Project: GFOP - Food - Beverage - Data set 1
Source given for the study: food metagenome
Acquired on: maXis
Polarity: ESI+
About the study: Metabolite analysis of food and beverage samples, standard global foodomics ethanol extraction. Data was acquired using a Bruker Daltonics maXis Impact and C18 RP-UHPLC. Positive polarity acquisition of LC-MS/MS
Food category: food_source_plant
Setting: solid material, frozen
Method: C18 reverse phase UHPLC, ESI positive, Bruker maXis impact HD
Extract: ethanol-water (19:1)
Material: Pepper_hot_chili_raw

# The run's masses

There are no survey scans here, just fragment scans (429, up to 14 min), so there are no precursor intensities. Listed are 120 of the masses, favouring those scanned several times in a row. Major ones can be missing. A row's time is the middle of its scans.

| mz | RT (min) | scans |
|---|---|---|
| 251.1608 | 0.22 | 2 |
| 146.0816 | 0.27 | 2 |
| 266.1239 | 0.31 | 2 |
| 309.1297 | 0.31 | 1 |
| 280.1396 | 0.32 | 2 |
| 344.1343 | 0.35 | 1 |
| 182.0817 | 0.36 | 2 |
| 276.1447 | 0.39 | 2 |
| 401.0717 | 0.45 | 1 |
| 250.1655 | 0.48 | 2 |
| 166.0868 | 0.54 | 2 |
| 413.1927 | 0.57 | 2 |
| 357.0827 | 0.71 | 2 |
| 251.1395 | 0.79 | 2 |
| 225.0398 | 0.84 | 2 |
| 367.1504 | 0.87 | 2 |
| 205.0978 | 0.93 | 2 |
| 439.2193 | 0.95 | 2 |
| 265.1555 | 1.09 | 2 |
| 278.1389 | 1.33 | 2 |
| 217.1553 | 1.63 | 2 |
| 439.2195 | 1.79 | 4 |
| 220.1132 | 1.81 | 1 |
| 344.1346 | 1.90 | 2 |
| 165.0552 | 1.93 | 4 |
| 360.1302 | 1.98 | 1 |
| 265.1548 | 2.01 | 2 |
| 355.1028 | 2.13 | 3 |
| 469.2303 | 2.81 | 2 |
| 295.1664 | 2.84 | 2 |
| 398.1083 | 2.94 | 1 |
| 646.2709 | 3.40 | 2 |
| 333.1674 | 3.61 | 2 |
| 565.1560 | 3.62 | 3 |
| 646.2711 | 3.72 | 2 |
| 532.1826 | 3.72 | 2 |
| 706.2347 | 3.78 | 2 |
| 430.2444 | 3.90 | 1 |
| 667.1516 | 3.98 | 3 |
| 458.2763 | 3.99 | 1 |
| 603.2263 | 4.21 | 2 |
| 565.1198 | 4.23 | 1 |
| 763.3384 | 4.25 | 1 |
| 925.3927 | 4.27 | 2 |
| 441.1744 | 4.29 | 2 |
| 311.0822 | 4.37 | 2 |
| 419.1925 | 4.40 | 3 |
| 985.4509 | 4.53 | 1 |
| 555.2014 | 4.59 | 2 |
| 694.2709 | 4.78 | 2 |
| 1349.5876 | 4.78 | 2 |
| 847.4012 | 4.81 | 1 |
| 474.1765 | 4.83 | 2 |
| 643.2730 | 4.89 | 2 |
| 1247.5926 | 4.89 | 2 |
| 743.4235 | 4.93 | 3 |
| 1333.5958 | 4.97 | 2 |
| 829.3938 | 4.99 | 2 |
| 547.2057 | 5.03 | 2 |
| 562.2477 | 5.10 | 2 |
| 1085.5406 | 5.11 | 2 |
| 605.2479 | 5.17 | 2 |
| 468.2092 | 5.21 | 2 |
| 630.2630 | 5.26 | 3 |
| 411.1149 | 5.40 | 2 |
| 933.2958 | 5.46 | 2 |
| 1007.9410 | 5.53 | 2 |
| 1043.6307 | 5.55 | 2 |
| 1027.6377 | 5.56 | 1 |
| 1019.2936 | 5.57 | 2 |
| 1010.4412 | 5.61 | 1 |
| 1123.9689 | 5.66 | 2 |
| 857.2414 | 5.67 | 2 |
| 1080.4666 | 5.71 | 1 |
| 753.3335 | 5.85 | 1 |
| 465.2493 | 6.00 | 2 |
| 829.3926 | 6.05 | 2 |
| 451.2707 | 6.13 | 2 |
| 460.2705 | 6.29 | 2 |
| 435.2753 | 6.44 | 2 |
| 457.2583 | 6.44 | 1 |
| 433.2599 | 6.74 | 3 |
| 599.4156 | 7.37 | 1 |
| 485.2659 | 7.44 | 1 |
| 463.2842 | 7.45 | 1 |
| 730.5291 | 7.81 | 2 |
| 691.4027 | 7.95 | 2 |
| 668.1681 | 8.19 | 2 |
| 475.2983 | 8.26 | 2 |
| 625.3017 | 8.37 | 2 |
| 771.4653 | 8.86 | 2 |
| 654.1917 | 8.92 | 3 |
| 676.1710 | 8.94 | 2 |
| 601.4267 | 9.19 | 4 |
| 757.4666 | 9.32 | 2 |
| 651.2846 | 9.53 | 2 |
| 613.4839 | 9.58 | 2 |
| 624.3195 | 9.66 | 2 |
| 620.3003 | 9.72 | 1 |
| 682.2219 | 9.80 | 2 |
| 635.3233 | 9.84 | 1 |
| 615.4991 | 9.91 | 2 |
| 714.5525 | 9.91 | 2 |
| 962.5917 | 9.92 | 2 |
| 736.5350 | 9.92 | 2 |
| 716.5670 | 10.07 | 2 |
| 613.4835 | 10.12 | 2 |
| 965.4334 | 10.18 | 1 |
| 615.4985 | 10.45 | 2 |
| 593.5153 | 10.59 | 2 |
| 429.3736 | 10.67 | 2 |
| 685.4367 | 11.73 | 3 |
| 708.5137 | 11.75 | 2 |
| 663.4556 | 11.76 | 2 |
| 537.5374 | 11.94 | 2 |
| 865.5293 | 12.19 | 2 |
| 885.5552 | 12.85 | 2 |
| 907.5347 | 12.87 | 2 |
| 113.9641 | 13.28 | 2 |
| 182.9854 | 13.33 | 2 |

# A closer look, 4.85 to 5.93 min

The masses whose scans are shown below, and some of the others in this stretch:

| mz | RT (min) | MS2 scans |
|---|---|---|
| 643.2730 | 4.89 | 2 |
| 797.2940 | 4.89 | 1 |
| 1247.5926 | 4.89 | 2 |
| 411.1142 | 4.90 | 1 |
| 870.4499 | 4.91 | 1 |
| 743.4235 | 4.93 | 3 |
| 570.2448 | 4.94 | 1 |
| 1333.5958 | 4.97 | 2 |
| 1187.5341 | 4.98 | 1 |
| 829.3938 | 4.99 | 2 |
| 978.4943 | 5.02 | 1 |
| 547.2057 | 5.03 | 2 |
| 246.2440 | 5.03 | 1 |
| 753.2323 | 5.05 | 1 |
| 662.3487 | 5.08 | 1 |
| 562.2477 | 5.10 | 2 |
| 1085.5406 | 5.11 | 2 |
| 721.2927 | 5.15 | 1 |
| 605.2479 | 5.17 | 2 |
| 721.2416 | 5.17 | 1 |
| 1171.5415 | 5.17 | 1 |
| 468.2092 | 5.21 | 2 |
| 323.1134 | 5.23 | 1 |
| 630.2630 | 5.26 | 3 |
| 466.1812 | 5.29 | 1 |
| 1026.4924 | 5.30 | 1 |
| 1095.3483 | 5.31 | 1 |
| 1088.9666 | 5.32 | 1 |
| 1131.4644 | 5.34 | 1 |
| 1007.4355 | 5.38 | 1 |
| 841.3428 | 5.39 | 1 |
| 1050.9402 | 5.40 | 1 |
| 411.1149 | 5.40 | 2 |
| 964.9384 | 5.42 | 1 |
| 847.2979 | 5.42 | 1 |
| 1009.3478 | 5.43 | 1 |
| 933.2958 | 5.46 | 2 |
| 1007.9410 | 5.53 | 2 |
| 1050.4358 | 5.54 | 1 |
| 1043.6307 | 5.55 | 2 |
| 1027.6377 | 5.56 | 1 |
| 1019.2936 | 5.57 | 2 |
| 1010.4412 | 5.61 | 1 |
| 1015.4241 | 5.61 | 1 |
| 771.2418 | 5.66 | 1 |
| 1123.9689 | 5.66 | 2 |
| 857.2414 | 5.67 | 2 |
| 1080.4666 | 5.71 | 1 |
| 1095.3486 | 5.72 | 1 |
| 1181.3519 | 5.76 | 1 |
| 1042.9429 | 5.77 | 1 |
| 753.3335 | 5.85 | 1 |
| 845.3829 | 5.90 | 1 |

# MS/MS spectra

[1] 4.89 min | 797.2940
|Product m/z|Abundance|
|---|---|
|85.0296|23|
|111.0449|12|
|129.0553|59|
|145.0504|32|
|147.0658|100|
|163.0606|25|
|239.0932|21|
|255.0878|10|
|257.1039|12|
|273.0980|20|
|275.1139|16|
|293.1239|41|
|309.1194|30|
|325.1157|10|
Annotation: Ion formula C30H53O24+; adduct and structure open. Class: Organooxygen compounds.
Fragment ions:
325.1157 C12H21O10+
309.1194 C12H21O9+
293.1239 C12H21O8+
275.1139 C12H19O7+
273.0980 C12H17O7+
257.1039 C12H17O6+
255.0878 C12H15O6+
239.0932 C12H15O5+
163.0606 C6H11O5+
147.0658 C6H11O4+
145.0504 C6H9O4+
129.0553 C6H9O3+
111.0449 C6H7O2+
85.0296 C4H5O2+

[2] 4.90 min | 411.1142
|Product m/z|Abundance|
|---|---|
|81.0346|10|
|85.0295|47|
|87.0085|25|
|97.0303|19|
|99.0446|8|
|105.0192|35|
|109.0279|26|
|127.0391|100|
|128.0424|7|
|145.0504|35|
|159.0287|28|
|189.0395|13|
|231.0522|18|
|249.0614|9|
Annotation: Best ion formula, uncertain: C15H23O13+.
Fragment ions:
249.0614 C9H13O8+
189.0395 C7H9O6+
159.0287 C6H7O5+
145.0504 C6H9O4+
127.0391 C6H7O3+
109.0279 C6H5O2+
105.0192 C3H5O4+
99.0446 C5H7O2+
87.0085 C3H3O3+
85.0295 C4H5O2+
81.0346 C5H5O+

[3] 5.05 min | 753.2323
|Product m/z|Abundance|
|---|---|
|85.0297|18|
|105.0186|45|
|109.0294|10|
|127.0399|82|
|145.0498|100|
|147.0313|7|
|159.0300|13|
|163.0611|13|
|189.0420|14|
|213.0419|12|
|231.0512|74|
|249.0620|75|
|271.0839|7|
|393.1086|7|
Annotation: Ion C27H45O24+, likely [M+H]+ of C27H44O24; structure open. Class: Organooxygen compounds.
Fragment ions:
249.0620 C9H13O8+
231.0512 C9H11O7+
163.0611 C6H11O5+
159.0300 C6H7O5+
145.0498 C6H9O4+
127.0399 C6H7O3+
109.0294 C6H5O2+
105.0186 C3H5O4+

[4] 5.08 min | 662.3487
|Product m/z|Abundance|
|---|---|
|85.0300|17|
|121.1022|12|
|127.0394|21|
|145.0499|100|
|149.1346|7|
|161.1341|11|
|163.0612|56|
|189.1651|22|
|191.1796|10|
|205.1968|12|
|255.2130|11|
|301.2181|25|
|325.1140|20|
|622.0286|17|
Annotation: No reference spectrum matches. No formula scored well. Fragments with one fitting formula: 127.0394 C6H7O3+, 121.1022 C9H13+.

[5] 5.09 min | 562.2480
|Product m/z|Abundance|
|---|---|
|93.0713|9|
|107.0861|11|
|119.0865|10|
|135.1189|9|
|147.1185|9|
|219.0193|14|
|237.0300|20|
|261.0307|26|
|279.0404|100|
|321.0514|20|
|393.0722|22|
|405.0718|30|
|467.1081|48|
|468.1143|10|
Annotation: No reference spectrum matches. No formula scored well. Fragments with one fitting formula: 119.0865 C9H11+, 107.0861 C8H11+.

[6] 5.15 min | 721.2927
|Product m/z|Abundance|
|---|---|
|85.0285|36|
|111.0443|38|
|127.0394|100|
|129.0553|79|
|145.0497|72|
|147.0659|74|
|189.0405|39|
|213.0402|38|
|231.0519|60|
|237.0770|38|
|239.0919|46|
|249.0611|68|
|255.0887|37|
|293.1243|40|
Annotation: Formula only (level 4): C32H48O18, [M+H]+.
Fragment ions:
293.1243 C12H21O8+
249.0611 C9H13O8+
239.0919 C12H15O5+
237.0770 C12H13O5+
231.0519 C9H11O7+
213.0402 C9H9O6+
189.0405 C7H9O6+
147.0659 C6H11O4+
145.0497 C6H9O4+
129.0553 C6H9O3+
127.0394 C6H7O3+
111.0443 C6H7O2+
85.0285 C4H5O2+

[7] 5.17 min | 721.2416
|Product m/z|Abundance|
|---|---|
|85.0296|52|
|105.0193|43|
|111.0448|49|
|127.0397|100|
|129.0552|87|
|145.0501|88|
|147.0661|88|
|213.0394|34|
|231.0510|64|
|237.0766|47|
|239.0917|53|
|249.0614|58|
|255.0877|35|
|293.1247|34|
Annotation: Ion C27H45O22+, likely [M+H]+ of C27H44O22; structure open. Class: Organooxygen compounds.
Fragment ions:
293.1247 C12H21O8+
255.0877 C12H15O6+
249.0614 C9H13O8+
239.0917 C12H15O5+
237.0766 C12H13O5+
231.0510 C9H11O7+
213.0394 C9H9O6+
147.0661 C6H11O4+
145.0501 C6H9O4+
129.0552 C6H9O3+
127.0397 C6H7O3+
111.0448 C6H7O2+
105.0193 C3H5O4+
85.0296 C4H5O2+

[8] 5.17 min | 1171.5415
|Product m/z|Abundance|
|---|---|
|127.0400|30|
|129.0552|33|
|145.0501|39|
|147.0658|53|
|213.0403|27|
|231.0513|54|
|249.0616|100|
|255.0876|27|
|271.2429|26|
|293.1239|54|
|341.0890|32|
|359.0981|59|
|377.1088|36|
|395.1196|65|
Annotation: Ion formula C53H87O28+; adduct and structure open. Class: Prenol lipids.
Fragment ions:
395.1196 C15H23O12+
377.1088 C15H21O11+
359.0981 C15H19O10+
341.0890 C15H17O9+
293.1239 C12H21O8+
271.2429 C20H31+
255.0876 C12H15O6+
249.0616 C9H13O8+
231.0513 C9H11O7+
213.0403 C9H9O6+
147.0658 C6H11O4+
145.0501 C6H9O4+
129.0552 C6H9O3+
127.0400 C6H7O3+

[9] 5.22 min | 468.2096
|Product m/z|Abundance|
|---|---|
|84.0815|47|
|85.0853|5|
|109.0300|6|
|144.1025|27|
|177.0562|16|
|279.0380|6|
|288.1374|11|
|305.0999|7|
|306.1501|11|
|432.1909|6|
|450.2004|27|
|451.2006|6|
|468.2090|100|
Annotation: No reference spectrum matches. No formula scored well. Neutral losses: H2O to 450.2004, C12H20O10 to 144.1025. Fragments with one fitting formula: 144.1025 C7H14NO2+, 84.0815 C5H10N+.

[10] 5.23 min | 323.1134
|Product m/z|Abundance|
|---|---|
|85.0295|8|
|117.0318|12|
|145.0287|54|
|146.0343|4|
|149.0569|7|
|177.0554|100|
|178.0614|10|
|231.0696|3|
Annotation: [M+H-H2O]+ of C16H20O8; a weak lead is COc1cc(C=CC(=O)OC2C(C)OC(O)C(O)C2O)ccc1O or something close to it. Class: Cinnamic acids and derivatives.
Ranked candidates for C16H20O8 [M+H-H2O]+:
COc1cc(C=CC(=O)OC2C(C)OC(O)C(O)C2O)ccc1O 0.23
COc1cc(C=CC(=O)OC2C(O)C(C)OC(O)C2O)ccc1O 0.06
COc1cc(C=CC(=O)OC2C(O)OC(C)C(O)C2O)ccc1O 0.06
not listed 0.65
Fragment ions:
177.0554 C10H9O3+
145.0287 C9H5O2+
85.0295 C4H5O2+

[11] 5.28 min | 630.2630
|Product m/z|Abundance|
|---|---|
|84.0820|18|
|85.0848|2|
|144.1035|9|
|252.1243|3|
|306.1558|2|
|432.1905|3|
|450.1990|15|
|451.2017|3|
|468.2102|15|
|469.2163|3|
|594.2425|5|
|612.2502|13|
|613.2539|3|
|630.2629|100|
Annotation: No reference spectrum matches. No formula scored well. Neutral losses: 2 H2O to 594.2425, C6H10O5 to 468.2102, C6H12O6 to 450.1990, C12H20O10 to 306.1558.

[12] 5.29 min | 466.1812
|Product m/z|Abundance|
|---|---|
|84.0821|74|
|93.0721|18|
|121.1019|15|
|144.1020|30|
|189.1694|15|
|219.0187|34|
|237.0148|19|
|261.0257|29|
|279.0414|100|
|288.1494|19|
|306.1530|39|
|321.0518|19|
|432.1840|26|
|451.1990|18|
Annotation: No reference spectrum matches. No formula scored well. Fragments with one fitting formula: 121.1019 C9H13+.

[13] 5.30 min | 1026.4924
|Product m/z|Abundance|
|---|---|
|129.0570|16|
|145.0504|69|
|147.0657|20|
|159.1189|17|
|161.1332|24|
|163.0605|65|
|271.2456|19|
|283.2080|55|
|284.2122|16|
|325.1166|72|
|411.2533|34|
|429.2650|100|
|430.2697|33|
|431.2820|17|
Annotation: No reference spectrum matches. No formula scored well. Fragments with one fitting formula: 161.1332 C12H17+.

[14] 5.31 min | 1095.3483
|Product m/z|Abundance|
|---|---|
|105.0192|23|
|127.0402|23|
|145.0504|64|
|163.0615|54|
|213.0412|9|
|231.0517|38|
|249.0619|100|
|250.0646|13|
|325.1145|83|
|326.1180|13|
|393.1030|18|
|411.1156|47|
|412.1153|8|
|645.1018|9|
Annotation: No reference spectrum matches. No formula scored well. Fragments with one fitting formula: 127.0402 C6H7O3+, 105.0192 C3H5O4+.

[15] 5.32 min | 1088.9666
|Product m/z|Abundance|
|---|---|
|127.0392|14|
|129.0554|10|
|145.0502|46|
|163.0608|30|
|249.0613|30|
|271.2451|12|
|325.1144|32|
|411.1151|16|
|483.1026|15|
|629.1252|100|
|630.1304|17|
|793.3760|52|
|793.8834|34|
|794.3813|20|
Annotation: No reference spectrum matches. No formula scored well. Fragments with one fitting formula: 129.0554 C6H9O3+.

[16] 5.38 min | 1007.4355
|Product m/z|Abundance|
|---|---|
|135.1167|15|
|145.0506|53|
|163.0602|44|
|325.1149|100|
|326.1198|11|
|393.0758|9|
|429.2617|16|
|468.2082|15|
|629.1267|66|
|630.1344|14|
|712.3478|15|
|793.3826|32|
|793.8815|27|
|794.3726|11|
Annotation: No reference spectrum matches. No formula scored well. Fragments with one fitting formula: 135.1167 C10H15+.

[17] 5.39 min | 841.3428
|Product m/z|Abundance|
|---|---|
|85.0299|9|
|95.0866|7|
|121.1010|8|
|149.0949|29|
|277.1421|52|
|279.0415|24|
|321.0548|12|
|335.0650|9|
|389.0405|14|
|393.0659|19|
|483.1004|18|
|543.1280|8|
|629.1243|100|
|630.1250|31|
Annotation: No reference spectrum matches. No formula scored well. Fragments with one fitting formula: 121.1010 C9H13+, 95.0866 C7H11+.

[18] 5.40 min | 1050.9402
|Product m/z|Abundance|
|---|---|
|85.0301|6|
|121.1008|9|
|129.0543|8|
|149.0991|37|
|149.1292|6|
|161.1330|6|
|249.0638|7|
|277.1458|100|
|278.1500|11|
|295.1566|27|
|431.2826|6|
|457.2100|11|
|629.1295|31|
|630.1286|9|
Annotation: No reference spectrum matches. No formula scored well. Fragments with one fitting formula: 161.1330 C12H17+, 149.1292 C6H17N2O2+, 121.1008 C9H13+.

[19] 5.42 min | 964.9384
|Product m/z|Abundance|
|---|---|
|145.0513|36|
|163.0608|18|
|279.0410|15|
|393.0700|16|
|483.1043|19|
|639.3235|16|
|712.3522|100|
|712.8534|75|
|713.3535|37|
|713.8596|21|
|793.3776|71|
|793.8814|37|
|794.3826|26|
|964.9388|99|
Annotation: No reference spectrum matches. No formula scored well. Fragments with one fitting formula: 145.0513 C7H5N4+.

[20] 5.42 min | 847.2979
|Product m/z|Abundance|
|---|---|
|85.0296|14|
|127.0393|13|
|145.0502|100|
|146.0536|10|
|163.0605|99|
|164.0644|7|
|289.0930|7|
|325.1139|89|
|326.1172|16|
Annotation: Best ion formula, uncertain: C46H48NaO14+. Another ion of the same compound would help confirm this.
Fragment ions:
325.1139 C12H21O10+
289.0930 C12H17O8+
163.0605 C6H11O5+
145.0502 C6H9O4+
127.0393 C6H7O3+
85.0296 C4H5O2+

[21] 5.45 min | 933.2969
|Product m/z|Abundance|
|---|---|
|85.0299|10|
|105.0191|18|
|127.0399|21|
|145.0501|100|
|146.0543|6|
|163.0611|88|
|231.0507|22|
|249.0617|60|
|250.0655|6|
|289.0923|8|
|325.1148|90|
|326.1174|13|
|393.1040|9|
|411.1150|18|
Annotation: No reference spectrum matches. No formula scored well. Fragments with one fitting formula: 127.0399 C6H7O3+, 105.0191 C3H5O4+.

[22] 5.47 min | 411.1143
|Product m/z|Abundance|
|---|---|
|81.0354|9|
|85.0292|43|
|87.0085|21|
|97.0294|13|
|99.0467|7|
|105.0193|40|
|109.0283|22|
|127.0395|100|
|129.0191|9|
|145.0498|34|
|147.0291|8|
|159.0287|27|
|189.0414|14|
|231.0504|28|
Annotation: Best ion formula, uncertain: C15H23O13+.
Ranked candidates for C15H24O14 [M+H-H2O]+:
O=C(O)CC(=O)OCC1OC(OC2C(CO)OC(O)C(O)C2O)C(O)C(O)C1O (in silico) 0.11
O=C(O)CC(=O)OCC1OC(OCC2OC(O)C(O)C(O)C2O)C(O)C(O)C1O (in silico) 0.06
not listed 0.83
Fragment ions:
231.0504 C9H11O7+
159.0287 C6H7O5+
147.0291 C5H7O5+
145.0498 C6H9O4+
129.0191 C5H5O4+
127.0395 C6H7O3+
109.0283 C6H5O2+
105.0193 C3H5O4+
97.0294 C5H5O2+
87.0085 C3H3O3+
85.0292 C4H5O2+

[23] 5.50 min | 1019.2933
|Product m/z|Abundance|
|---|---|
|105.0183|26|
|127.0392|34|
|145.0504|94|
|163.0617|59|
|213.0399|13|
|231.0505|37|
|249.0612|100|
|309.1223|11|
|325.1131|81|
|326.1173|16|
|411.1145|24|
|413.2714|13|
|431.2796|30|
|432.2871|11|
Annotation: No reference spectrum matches. No formula scored well. Fragments with one fitting formula: 105.0183 C3H5O4+.

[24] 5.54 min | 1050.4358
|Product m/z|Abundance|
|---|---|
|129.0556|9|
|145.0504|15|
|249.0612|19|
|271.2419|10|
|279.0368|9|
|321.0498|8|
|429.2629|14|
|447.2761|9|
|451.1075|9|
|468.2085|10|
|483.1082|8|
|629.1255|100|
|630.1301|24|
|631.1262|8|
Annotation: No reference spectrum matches. No formula scored well. Fragments with one fitting formula: 129.0556 C6H9O3+.

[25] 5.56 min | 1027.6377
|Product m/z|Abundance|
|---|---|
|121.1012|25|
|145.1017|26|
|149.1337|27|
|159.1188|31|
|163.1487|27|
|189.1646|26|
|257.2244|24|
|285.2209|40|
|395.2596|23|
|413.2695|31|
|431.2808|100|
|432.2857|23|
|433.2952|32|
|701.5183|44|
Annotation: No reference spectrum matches. No formula scored well. Fragments with one fitting formula: 163.1487 C12H19+, 149.1337 C11H17+, 145.1017 C11H13+, 121.1012 C9H13+.

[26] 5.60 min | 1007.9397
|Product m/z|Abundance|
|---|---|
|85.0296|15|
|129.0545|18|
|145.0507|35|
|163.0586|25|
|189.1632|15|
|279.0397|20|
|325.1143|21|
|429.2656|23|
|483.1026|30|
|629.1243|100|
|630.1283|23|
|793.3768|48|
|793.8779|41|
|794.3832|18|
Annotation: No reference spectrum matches. No formula scored well.

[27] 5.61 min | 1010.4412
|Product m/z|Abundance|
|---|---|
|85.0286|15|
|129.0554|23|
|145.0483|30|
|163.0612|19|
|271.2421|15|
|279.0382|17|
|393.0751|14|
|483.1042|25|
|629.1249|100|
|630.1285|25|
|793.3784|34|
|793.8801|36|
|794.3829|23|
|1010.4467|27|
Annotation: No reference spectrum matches. No formula scored well. Fragments with one fitting formula: 129.0554 C6H9O3+, 85.0286 C4H5O2+.

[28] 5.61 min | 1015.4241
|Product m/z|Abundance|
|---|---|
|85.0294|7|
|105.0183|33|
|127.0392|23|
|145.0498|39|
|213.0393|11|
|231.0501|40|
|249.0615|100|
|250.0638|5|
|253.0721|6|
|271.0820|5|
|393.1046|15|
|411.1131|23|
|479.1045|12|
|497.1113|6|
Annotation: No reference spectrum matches. No formula scored well. Fragments with one fitting formula: 105.0183 C3H5O4+, 85.0294 C4H5O2+.

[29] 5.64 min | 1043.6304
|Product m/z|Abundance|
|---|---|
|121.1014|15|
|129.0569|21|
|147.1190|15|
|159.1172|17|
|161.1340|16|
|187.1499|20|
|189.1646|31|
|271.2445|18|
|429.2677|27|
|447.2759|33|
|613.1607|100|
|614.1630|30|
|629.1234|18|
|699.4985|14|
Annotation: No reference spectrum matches. No formula scored well. Fragments with one fitting formula: 159.1172 C12H15+, 121.1014 C9H13+.

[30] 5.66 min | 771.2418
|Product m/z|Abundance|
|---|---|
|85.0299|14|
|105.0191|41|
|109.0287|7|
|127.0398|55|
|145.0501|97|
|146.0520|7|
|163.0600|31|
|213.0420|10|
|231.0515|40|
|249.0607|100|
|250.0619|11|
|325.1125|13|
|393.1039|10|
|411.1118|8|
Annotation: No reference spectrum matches. No formula scored well. Fragments with one fitting formula: 127.0398 C6H7O3+, 109.0287 C6H5O2+, 105.0191 C3H5O4+.

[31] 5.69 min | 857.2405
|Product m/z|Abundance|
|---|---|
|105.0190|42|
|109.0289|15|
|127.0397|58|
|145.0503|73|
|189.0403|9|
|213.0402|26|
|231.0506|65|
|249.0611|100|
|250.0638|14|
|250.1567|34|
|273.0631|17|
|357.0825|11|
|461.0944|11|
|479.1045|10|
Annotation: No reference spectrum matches. No formula scored well. Fragments with one fitting formula: 127.0397 C6H7O3+, 109.0289 C6H5O2+, 105.0190 C3H5O4+.

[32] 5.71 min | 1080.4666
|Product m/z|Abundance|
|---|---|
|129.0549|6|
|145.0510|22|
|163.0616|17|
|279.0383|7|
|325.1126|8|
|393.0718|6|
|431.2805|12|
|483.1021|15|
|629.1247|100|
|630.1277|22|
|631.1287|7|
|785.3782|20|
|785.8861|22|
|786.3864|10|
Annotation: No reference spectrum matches. No formula scored well. Fragments with one fitting formula: 129.0549 C6H9O3+.

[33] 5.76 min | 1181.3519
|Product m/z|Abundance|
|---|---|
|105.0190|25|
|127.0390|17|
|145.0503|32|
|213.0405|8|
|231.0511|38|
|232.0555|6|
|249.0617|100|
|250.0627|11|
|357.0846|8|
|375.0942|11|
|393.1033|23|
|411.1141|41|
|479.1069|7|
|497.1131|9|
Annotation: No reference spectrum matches. No formula scored well. Fragments with one fitting formula: 105.0190 C3H5O4+.

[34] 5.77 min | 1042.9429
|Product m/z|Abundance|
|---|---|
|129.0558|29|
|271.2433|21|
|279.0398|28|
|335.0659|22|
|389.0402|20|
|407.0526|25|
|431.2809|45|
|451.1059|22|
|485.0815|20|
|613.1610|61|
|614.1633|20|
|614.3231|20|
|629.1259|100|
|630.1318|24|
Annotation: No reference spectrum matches. No formula scored well. Fragments with one fitting formula: 129.0558 C6H9O3+.

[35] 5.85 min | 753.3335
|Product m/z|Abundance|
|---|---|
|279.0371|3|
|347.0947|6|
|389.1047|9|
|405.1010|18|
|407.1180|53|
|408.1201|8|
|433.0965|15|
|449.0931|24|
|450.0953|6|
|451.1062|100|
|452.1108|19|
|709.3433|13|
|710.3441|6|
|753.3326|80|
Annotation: Ion C35H54NaO16+, likely [M+Na]+ of C35H54O16; structure open.
Fragment ions:
753.3326 C35H54NaO16+ (precursor)
709.3433 C34H54NaO14+ loss of CO2
451.1062 C15H24NaO14+
433.0965 C15H22NaO13+
405.1010 C14H22NaO12+
389.1047 C23H17O6+
347.0947 C12H20NaO10+

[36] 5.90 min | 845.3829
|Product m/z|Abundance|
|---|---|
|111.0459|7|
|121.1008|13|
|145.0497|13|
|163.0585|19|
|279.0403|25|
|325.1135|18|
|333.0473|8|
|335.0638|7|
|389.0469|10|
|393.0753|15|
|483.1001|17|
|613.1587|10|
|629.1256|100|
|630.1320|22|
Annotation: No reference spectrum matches. No formula scored well. Fragments with one fitting formula: 121.1008 C9H13+.

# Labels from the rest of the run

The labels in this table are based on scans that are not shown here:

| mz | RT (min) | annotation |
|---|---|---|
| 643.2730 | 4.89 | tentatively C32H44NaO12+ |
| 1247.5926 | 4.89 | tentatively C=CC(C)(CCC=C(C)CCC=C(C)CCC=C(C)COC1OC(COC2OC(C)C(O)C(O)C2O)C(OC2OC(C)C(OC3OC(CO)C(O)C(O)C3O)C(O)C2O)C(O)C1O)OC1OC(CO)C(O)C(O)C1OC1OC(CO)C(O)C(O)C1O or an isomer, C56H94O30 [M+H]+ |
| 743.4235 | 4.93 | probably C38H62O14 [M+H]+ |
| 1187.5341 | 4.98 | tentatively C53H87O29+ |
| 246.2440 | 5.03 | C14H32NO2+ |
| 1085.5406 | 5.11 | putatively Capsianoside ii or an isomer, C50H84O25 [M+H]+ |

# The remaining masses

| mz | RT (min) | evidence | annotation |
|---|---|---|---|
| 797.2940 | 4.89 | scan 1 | C30H53O24+ |
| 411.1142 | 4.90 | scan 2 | tentatively C15H23O13+ |
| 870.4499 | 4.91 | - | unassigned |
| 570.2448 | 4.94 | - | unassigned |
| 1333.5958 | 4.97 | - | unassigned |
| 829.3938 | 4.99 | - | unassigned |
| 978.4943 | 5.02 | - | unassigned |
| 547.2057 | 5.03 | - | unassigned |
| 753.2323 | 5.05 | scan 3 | probably C27H44O24 [M+H]+ |
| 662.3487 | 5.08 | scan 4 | unassigned |
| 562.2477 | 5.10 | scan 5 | unassigned |
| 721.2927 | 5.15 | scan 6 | probably C32H48O18 [M+H]+ |
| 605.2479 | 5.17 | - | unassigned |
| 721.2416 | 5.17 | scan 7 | probably C27H44O22 [M+H]+ |
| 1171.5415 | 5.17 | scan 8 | C53H87O28+ |
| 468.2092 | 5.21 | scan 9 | unassigned |
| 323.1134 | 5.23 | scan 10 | tentatively COc1cc(C=CC(=O)OC2C(C)OC(O)C(O)C2O)ccc1O or an isomer, C16H20O8 [M+H-H2O]+ |
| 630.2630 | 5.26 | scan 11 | unassigned |
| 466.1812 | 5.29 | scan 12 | unassigned |
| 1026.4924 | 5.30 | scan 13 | unassigned |
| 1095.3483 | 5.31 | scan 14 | unassigned |
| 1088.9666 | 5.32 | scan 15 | unassigned |
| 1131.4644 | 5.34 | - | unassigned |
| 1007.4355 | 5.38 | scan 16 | unassigned |
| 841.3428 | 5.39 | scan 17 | unassigned |
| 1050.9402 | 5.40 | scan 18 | unassigned |
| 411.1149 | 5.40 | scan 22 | tentatively C15H23O13+ |
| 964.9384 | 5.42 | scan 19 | unassigned |
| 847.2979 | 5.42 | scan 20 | tentatively C46H48NaO14+ |
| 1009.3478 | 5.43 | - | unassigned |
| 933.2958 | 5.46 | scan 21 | unassigned |
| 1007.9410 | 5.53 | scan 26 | unassigned |
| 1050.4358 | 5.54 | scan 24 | unassigned |
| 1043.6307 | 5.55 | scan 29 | unassigned |
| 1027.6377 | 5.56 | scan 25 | unassigned |
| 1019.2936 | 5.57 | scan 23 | unassigned |
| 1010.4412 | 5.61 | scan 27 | unassigned |
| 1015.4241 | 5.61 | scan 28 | unassigned |
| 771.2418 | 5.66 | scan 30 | unassigned |
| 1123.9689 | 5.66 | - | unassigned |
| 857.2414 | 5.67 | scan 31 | unassigned |
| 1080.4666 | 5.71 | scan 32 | unassigned |
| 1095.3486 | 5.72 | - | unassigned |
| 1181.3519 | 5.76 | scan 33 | unassigned |
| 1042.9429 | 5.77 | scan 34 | unassigned |
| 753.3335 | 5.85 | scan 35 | probably C35H54O16 [M+Na]+ |
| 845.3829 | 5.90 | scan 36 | unassigned |